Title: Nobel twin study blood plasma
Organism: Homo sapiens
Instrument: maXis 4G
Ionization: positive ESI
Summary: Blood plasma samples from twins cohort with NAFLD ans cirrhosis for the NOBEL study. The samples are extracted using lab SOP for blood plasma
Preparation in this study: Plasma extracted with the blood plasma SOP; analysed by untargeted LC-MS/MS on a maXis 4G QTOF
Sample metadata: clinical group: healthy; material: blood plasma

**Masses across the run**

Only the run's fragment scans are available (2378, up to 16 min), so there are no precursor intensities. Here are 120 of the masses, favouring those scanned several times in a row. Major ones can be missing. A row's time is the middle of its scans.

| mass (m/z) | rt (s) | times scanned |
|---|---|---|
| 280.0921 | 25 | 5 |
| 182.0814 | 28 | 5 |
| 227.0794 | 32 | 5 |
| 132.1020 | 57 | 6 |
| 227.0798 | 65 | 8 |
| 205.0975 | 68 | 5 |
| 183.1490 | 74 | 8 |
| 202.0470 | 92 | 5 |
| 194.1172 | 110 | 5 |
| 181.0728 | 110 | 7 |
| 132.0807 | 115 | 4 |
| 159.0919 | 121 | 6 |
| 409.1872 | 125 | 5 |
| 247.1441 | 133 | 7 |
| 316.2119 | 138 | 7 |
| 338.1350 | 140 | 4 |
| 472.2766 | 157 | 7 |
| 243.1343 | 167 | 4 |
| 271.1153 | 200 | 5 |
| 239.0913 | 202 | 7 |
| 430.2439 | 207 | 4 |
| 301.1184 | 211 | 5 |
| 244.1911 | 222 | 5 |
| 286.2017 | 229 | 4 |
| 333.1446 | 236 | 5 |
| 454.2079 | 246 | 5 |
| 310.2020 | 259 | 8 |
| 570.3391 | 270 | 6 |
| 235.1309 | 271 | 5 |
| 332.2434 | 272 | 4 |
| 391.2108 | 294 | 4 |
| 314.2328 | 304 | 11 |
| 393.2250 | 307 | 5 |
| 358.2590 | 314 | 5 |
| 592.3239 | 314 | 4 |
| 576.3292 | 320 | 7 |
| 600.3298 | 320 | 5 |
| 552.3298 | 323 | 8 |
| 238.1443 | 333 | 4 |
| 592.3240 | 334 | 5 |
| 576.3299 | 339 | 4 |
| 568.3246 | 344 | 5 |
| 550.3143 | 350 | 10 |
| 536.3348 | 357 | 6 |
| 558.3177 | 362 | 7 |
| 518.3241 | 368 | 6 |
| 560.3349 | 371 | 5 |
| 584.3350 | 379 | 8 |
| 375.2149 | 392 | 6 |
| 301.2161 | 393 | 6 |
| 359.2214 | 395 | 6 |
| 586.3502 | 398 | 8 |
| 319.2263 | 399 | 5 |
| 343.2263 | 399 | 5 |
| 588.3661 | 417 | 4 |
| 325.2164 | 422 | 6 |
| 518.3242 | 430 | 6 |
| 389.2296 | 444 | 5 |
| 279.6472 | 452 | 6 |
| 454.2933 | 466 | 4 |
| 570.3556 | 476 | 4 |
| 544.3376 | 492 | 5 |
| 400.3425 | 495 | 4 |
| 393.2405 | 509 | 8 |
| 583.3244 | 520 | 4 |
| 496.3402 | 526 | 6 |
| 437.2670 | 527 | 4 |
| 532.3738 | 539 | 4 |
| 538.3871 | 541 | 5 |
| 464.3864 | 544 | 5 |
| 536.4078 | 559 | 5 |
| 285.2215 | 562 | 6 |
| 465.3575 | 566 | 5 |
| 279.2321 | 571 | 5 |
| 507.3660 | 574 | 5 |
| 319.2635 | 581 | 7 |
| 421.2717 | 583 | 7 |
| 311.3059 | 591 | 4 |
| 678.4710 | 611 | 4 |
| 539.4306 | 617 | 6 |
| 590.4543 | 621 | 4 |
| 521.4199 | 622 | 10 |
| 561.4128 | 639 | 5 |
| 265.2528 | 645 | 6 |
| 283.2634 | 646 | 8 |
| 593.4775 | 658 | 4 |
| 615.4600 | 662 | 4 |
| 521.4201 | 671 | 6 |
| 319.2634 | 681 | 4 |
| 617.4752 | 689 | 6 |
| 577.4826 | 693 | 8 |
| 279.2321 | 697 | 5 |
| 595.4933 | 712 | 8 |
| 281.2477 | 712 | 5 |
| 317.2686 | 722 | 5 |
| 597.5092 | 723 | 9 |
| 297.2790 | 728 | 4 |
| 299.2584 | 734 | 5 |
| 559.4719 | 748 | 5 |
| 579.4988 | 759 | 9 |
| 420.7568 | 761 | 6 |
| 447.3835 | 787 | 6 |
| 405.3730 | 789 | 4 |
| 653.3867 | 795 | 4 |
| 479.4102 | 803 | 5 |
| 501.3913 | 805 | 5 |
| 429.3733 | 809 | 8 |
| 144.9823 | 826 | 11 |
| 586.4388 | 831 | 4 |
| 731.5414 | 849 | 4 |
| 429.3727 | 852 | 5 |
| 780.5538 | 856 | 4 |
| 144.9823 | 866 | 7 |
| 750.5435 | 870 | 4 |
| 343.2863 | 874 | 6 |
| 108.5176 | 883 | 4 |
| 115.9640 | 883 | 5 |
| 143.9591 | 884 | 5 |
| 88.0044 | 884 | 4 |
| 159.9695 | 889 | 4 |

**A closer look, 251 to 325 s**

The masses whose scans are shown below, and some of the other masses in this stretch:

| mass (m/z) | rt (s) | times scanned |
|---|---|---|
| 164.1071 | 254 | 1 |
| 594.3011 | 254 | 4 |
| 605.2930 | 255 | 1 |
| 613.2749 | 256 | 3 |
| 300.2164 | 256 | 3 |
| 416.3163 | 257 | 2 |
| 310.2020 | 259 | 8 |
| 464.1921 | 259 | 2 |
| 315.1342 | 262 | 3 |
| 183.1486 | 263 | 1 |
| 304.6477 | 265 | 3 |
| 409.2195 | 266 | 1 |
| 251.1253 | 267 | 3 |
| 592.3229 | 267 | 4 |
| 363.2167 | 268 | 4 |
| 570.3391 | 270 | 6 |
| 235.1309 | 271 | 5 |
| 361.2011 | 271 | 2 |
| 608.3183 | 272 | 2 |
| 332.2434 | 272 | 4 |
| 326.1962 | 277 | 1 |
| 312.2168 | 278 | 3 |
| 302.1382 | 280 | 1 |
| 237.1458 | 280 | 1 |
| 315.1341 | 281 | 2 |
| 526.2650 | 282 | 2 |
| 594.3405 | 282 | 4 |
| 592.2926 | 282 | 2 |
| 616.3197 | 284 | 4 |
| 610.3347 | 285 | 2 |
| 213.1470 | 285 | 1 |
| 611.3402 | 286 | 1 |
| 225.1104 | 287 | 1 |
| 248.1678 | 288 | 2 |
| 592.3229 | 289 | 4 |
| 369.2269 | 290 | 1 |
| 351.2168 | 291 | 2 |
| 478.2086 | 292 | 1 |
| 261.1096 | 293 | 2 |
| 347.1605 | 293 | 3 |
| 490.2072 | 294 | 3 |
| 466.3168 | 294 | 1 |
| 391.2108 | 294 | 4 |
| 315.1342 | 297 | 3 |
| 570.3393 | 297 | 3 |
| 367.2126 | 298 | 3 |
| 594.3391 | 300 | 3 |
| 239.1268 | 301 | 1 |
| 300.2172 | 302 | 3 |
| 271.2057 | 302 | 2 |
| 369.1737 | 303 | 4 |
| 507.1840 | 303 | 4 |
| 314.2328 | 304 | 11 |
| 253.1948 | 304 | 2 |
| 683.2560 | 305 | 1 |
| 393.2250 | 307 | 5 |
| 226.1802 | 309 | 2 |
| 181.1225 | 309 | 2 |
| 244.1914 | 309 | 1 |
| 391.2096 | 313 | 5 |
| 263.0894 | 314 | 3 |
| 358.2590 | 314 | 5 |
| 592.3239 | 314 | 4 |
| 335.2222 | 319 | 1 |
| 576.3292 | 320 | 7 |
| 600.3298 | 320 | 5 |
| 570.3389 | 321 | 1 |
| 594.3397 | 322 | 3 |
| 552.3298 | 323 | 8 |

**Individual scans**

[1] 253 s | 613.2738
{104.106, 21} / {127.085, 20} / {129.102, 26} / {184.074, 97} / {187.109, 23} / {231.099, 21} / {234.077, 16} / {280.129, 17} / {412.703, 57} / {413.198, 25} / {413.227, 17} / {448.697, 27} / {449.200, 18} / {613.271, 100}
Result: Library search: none. Formula: undetermined. Fragments with one fitting formula: 129.102 C6H13N2O+.

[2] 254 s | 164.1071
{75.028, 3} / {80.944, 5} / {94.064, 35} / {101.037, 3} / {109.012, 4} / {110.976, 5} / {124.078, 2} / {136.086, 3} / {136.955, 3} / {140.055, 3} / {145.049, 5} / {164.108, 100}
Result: Ion C10H14NO+, likely [M+H]+ of C10H13NO; structure open. (p = 0.83).
Peak assignments:
- 94.064 C6H8N+ (loss of C4H6O)
- 164.108 C10H14NO+ (precursor)
Chance of each structure:
- 22% 2-methyl-N-phenylpropanamide, CC(C)C(=O)Nc1ccccc1 as [M+H]+
- 6% CC(=O)C=CC1CC2CCCN2O1 as [M+H-H2O]+
- 5% N-(2-ethylphenyl)acetamide, CCc1ccccc1NC(C)=O as [M+H]+
- 67% other

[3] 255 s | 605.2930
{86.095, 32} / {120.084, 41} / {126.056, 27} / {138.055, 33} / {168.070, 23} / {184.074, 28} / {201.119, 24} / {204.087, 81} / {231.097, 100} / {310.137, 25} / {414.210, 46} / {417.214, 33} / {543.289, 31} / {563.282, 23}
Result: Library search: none. Formula: undetermined. Losses from the precursor: C2H2O to 563.282. Fragments with one fitting formula: 138.055 C7H8NO2+.

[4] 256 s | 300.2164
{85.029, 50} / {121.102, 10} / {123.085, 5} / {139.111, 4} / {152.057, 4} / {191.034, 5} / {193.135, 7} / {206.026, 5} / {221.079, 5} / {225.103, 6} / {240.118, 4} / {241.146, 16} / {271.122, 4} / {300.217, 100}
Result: Ion formula probably C16H30NO4+. (p = 0.53). Class: Fatty Acyls.
Peak assignments:
- 85.029 C4H5O2+
- 121.102 C9H13+ (loss of C7H17NO4)
- 139.111 C9H15O+ (loss of C7H15NO3)
- 300.217 C16H30NO4+ (precursor)

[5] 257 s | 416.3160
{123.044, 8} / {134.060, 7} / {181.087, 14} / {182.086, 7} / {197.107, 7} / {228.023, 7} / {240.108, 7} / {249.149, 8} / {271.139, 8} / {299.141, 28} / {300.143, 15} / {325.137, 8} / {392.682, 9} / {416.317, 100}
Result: Ion formula probably C26H42NO3+.

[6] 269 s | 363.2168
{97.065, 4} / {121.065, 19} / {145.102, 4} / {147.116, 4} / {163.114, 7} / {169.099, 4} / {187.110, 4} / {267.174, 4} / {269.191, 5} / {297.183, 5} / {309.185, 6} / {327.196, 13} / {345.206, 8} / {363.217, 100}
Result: C21H30O5, [M+H]+: Hydrocortisone or an isomer (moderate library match). CC12CCC(=O)C=C1CCC1C2C(O)CC2(C)C1CCC2(O)C(=O)CO. Belongs to Lipids and lipid-like molecules / Steroids and steroid derivatives.
Peak assignments:
- 97.065 C6H9O+
- 121.065 C8H9O+
- 145.102 C11H13+
- 147.116 C11H15+
- 267.174 C19H23O+
- 269.191 C19H25O+ (loss of C2H6O4)
- 309.185 C21H25O2+ (loss of 3 H2O)
- 327.196 C21H27O3+ (loss of 2 H2O)
- 345.206 C21H29O4+ (loss of H2O)
- 363.217 C21H31O5+ (precursor)

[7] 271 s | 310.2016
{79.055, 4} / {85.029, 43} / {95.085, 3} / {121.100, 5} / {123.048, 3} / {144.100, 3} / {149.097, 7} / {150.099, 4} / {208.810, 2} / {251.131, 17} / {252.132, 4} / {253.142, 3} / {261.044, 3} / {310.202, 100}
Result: The ion is C17H28NO4+. (p = 0.94). Class: Fatty Acyls.
Peak assignments:
- 79.055 C6H7+
- 85.029 C4H5O2+
- 95.085 C7H11+
- 121.100 C9H13+ (loss of C8H15NO4)
- 149.097 C10H13O+ (loss of C7H15NO3)
- 310.202 C17H28NO4+ (precursor)

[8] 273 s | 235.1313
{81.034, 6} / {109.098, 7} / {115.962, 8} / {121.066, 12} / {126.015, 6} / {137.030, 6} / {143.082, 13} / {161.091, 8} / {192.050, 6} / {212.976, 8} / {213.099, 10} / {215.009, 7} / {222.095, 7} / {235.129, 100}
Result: Ion formula probably C12H20NaO3+. This ion alone may not settle the call.

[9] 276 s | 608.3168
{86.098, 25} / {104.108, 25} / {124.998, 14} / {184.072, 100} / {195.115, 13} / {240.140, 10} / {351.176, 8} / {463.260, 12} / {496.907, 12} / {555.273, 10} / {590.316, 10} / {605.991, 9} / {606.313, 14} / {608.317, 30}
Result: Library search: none. Formula: undetermined.

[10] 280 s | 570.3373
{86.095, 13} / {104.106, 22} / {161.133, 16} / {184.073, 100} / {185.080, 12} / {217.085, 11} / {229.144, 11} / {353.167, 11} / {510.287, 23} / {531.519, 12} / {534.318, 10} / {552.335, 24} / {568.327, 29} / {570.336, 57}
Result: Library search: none. Formula: undetermined. Fragments with one fitting formula: 161.133 C12H17+.

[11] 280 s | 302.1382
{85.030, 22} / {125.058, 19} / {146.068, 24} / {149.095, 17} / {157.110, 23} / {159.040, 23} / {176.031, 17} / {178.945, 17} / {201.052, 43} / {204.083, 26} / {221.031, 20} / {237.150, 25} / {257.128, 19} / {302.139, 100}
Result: Ion formula probably C17H20NO4+. This scan alone may not settle the call. Some main peaks are unassigned, so the spectrum may be mixed.

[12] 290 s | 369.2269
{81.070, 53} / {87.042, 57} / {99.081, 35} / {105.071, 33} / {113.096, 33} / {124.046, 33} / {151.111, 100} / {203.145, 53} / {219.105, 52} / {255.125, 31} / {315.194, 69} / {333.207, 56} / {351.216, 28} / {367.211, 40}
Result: The ion is C20H33O6+.

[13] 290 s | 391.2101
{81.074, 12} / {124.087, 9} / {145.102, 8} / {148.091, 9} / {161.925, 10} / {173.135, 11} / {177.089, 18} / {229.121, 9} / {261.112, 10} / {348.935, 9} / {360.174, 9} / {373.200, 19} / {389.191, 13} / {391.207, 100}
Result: Ion formula probably C20H32NaO6+. This scan alone may not settle the call.

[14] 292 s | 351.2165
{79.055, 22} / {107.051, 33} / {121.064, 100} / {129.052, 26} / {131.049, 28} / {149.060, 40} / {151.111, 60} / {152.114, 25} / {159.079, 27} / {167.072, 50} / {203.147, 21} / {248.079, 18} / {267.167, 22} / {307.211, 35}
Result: The ion is C20H31O5+. Some main peaks are unassigned, so the spectrum may be mixed.

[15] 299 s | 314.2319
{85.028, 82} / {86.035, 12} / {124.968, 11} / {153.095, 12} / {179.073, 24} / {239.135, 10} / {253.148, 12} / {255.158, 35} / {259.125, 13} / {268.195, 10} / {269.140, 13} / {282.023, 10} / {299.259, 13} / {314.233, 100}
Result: Level 3: CAR 10:1 | C17H31NO4 | [M+H]+.
Peak assignments:
- 85.028 C4H5O2+
- 314.233 C17H32NO4+ (precursor)

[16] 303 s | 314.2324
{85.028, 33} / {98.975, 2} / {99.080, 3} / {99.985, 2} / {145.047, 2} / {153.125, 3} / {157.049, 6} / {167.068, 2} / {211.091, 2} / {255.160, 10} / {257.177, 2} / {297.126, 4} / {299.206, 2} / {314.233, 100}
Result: The ion is C17H32NO4+. (p = 0.98). Class: Fatty Acyls.
Peak assignments:
- 85.028 C4H5O2+
- 99.080 C6H11O+
- 157.049 C7H9O4+ (loss of C10H23N)
- 255.160 C14H23O4+ (loss of C3H9N)
- 314.233 C17H32NO4+ (precursor)

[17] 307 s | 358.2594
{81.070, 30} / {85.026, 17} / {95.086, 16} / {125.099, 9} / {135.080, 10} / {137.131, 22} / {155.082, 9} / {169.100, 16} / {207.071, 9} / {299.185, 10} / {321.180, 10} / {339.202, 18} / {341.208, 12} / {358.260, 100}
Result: Ion formula probably C19H36NO5+. This scan alone may not settle the call.

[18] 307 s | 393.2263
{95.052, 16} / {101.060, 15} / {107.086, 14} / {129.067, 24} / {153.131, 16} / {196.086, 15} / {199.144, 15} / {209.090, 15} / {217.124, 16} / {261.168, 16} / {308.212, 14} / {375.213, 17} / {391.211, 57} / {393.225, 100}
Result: Ion formula probably C20H34NaO6+. This scan alone may not settle the call.

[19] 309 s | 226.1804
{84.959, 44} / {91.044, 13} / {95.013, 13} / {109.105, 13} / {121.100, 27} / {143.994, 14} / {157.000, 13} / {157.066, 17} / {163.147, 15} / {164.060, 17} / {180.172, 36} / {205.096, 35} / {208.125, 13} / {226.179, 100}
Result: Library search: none. Formula: undetermined.

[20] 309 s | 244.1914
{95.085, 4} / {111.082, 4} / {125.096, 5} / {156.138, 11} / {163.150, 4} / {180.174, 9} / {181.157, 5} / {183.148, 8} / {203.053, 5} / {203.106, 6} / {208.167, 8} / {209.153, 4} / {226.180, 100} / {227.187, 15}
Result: The ion is C13H26NO3+. (p = 0.98).
Peak assignments:
- 95.085 C7H11+ (loss of C6H15NO3)
- 125.096 C8H13O+ (loss of C5H13NO2)
- 156.138 C9H18NO+ (loss of C4H8O2)
- 226.180 C13H24NO2+ (loss of H2O)

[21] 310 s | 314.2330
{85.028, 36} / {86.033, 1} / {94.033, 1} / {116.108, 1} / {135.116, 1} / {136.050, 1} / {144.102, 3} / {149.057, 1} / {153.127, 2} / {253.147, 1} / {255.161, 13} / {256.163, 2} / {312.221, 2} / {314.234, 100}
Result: The ion is C17H32NO4+. This scan alone may not settle the call. (p = 0.97).
Peak assignments:
- 85.028 C4H5O2+
- 144.102 C7H14NO2+ (loss of C10H18O2)
- 153.127 C10H17O+ (loss of C7H15NO3)
- 314.234 C17H32NO4+ (precursor)

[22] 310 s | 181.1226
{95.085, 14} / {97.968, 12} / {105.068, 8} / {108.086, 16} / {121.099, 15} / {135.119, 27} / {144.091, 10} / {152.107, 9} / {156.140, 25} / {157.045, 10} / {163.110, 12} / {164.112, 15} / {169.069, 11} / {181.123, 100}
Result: Ion C11H17O2+, likely [M+H]+ of C11H16O2; structure open.

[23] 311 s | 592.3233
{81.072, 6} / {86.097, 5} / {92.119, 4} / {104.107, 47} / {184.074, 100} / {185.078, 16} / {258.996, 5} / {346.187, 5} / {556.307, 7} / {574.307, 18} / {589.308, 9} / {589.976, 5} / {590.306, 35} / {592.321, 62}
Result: Ion C28H51NO10P+, likely [M+H]+ of C28H50NO10P; structure open. This scan alone may not settle the call. (p = 0.76).
Peak assignments:
- 86.097 C5H12N+
- 104.107 C5H14NO+
- 184.074 C5H15NO4P+
- 346.187 C16H28NO7+
- 592.321 C28H51NO10P+ (precursor)
Chance of each structure for C28H50NO10P [M+H]+:
- 31% 2-(prostaglandin H2)-glycero-3-phosphocholine, CCCCCC(O)C=CC1C2CC(OO2)C1CC=CCCCC(=O)OC(CO)COP(=O)([O-])OCC[N+](C)(C)C
- 30% 2-(prostaglandin E2)-glycero-3-phosphocholine, CCCCCC(O)C=CC1C(O)CC(=O)C1CC=CCCCC(=O)OC(CO)COP(=O)([O-])OCC[N+](C)(C)C
- 39% other

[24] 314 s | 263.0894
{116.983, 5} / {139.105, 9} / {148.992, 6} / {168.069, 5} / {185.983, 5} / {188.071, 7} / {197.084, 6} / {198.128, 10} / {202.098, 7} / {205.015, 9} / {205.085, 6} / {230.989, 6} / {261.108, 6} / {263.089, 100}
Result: Ion formula probably C12H16NaO5+. This scan alone may not settle the call.

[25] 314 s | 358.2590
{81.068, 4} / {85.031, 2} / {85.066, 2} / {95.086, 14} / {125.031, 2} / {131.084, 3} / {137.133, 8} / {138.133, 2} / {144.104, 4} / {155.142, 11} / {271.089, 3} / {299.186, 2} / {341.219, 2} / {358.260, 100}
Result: Ion formula probably C19H36NO5+.

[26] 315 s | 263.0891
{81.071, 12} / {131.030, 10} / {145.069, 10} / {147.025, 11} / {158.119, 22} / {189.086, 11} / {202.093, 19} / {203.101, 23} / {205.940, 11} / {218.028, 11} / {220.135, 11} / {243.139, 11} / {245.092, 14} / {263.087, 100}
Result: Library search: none. Formula: undetermined.

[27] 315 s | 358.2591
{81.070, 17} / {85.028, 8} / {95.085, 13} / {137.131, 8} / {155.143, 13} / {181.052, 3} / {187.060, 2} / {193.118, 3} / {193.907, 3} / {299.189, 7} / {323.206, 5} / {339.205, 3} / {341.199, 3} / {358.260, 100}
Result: Ion formula probably C19H36NO5+.

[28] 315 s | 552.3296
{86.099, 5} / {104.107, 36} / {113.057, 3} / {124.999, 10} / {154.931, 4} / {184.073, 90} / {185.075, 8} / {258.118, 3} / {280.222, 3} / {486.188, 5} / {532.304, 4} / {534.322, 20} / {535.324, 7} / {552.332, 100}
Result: The ion is C26H51NO9P+. This scan alone may not settle the call. (p = 0.97).
Peak assignments:
- 104.107 C5H14NO+
- 124.999 C2H6O4P+
- 184.073 C5H15NO4P+
- 552.332 C26H51NO9P+ (precursor)

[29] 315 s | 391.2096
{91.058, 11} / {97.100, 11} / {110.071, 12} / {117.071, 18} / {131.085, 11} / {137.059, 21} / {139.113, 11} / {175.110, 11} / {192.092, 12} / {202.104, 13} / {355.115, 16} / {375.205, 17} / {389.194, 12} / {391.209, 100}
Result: Ion formula probably C20H32NaO6+.

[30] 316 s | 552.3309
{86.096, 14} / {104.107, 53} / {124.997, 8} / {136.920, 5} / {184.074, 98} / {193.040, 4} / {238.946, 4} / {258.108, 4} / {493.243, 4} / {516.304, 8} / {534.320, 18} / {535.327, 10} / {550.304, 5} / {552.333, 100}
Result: Tentatively the lipid LPC 18:2;O2 (C26H50NO9P, [M+H]+). (p = 0.70).
Peak assignments:
- 86.096 C5H12N+
- 104.107 C5H14NO+
- 184.074 C5H15NO4P+
- 534.320 C26H49NO8P+ (loss of H2O)
- 552.333 C26H51NO9P+ (precursor)

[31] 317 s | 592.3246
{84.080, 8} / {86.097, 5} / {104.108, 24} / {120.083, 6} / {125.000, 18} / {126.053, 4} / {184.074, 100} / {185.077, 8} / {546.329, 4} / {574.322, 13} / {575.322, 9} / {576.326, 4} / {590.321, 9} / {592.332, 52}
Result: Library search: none. Formula candidates: C28H51NO10P+ 0.20. Fragments with one fitting formula: 86.097 C5H12N+.

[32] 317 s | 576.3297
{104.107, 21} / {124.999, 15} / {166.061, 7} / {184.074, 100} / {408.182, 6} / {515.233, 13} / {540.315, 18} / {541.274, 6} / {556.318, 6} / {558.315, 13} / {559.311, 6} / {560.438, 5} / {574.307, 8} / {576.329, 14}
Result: Ion C28H51NO9P+, likely [M+H]+ of C28H50NO9P; structure open. (p = 0.77).
Peak assignments:
- 104.107 C5H14NO+
- 184.074 C5H15NO4P+
- 576.329 C28H51NO9P+ (precursor)

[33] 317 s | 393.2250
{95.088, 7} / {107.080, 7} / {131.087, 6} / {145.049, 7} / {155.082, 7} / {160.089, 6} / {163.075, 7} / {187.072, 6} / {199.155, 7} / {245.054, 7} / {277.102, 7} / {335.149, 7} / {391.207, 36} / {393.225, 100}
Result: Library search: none. Formula: undetermined. Fragments with one fitting formula: 155.082 C7H11N2O2+.

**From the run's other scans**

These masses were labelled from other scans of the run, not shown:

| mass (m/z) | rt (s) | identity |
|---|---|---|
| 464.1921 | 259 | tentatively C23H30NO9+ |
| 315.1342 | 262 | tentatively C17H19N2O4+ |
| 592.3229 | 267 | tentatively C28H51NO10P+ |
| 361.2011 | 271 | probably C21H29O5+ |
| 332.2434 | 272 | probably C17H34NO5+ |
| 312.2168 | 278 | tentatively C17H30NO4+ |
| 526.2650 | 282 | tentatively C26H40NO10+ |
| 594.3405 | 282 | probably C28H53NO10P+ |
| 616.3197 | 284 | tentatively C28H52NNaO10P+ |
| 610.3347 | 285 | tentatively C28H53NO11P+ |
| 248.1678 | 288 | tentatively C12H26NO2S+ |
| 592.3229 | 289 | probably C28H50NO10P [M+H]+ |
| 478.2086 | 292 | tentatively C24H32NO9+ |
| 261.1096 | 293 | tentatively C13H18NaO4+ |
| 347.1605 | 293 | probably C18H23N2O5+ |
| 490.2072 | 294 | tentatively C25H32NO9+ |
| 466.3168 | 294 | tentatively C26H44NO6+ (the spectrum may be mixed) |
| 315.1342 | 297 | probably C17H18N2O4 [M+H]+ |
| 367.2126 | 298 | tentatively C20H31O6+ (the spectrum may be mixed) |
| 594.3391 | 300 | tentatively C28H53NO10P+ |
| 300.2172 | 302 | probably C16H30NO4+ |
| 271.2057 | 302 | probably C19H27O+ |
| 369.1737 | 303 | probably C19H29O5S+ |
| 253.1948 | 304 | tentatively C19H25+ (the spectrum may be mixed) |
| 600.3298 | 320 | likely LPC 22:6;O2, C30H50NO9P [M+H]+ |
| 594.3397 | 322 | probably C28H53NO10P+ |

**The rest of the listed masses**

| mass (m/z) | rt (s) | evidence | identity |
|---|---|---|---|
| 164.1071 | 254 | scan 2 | probably C10H13NO [M+H]+ |
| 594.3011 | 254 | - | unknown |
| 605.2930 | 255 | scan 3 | unknown |
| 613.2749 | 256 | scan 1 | unknown |
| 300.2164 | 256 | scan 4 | tentatively C16H30NO4+ |
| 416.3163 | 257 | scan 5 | tentatively C26H42NO3+ |
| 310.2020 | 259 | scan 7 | C17H28NO4+ |
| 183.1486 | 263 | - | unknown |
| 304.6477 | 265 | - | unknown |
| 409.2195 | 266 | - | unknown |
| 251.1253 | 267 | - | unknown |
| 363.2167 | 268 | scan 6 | tentatively Hydrocortisone or an isomer, C21H30O5 [M+H]+ |
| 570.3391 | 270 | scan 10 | unknown |
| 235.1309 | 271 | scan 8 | tentatively C12H20NaO3+ |
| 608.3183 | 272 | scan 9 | unknown |
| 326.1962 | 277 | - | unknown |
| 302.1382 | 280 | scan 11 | tentatively C17H20NO4+ (the spectrum may be mixed) |
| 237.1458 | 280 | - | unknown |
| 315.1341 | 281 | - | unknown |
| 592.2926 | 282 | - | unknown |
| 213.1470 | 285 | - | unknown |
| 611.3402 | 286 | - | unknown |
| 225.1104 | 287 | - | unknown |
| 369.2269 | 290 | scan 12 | probably C20H33O6+ |
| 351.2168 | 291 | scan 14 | probably C20H31O5+ (the spectrum may be mixed) |
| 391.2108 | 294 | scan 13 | tentatively C20H32NaO6+ |
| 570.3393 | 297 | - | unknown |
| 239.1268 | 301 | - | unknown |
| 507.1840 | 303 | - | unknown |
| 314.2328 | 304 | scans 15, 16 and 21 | CAR 10:1, C17H31NO4 [M+H]+ |
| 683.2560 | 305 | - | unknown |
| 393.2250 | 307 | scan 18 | tentatively C20H34NaO6+ |
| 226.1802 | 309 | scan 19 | unknown |
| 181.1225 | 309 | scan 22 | probably C11H16O2 [M+H]+ |
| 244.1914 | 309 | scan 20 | C13H26NO3+ |
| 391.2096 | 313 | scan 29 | tentatively C20H32NaO6+ |
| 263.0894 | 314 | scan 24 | tentatively C12H16NaO5+ |
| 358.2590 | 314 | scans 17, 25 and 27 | tentatively C19H36NO5+ |
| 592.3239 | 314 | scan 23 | probably C28H50NO10P [M+H]+ |
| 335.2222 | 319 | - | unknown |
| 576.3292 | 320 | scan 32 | probably C28H50NO9P [M+H]+ |
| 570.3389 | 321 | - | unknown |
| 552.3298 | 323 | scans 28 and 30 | tentatively LPC 18:2;O2, C26H50NO9P [M+H]+ |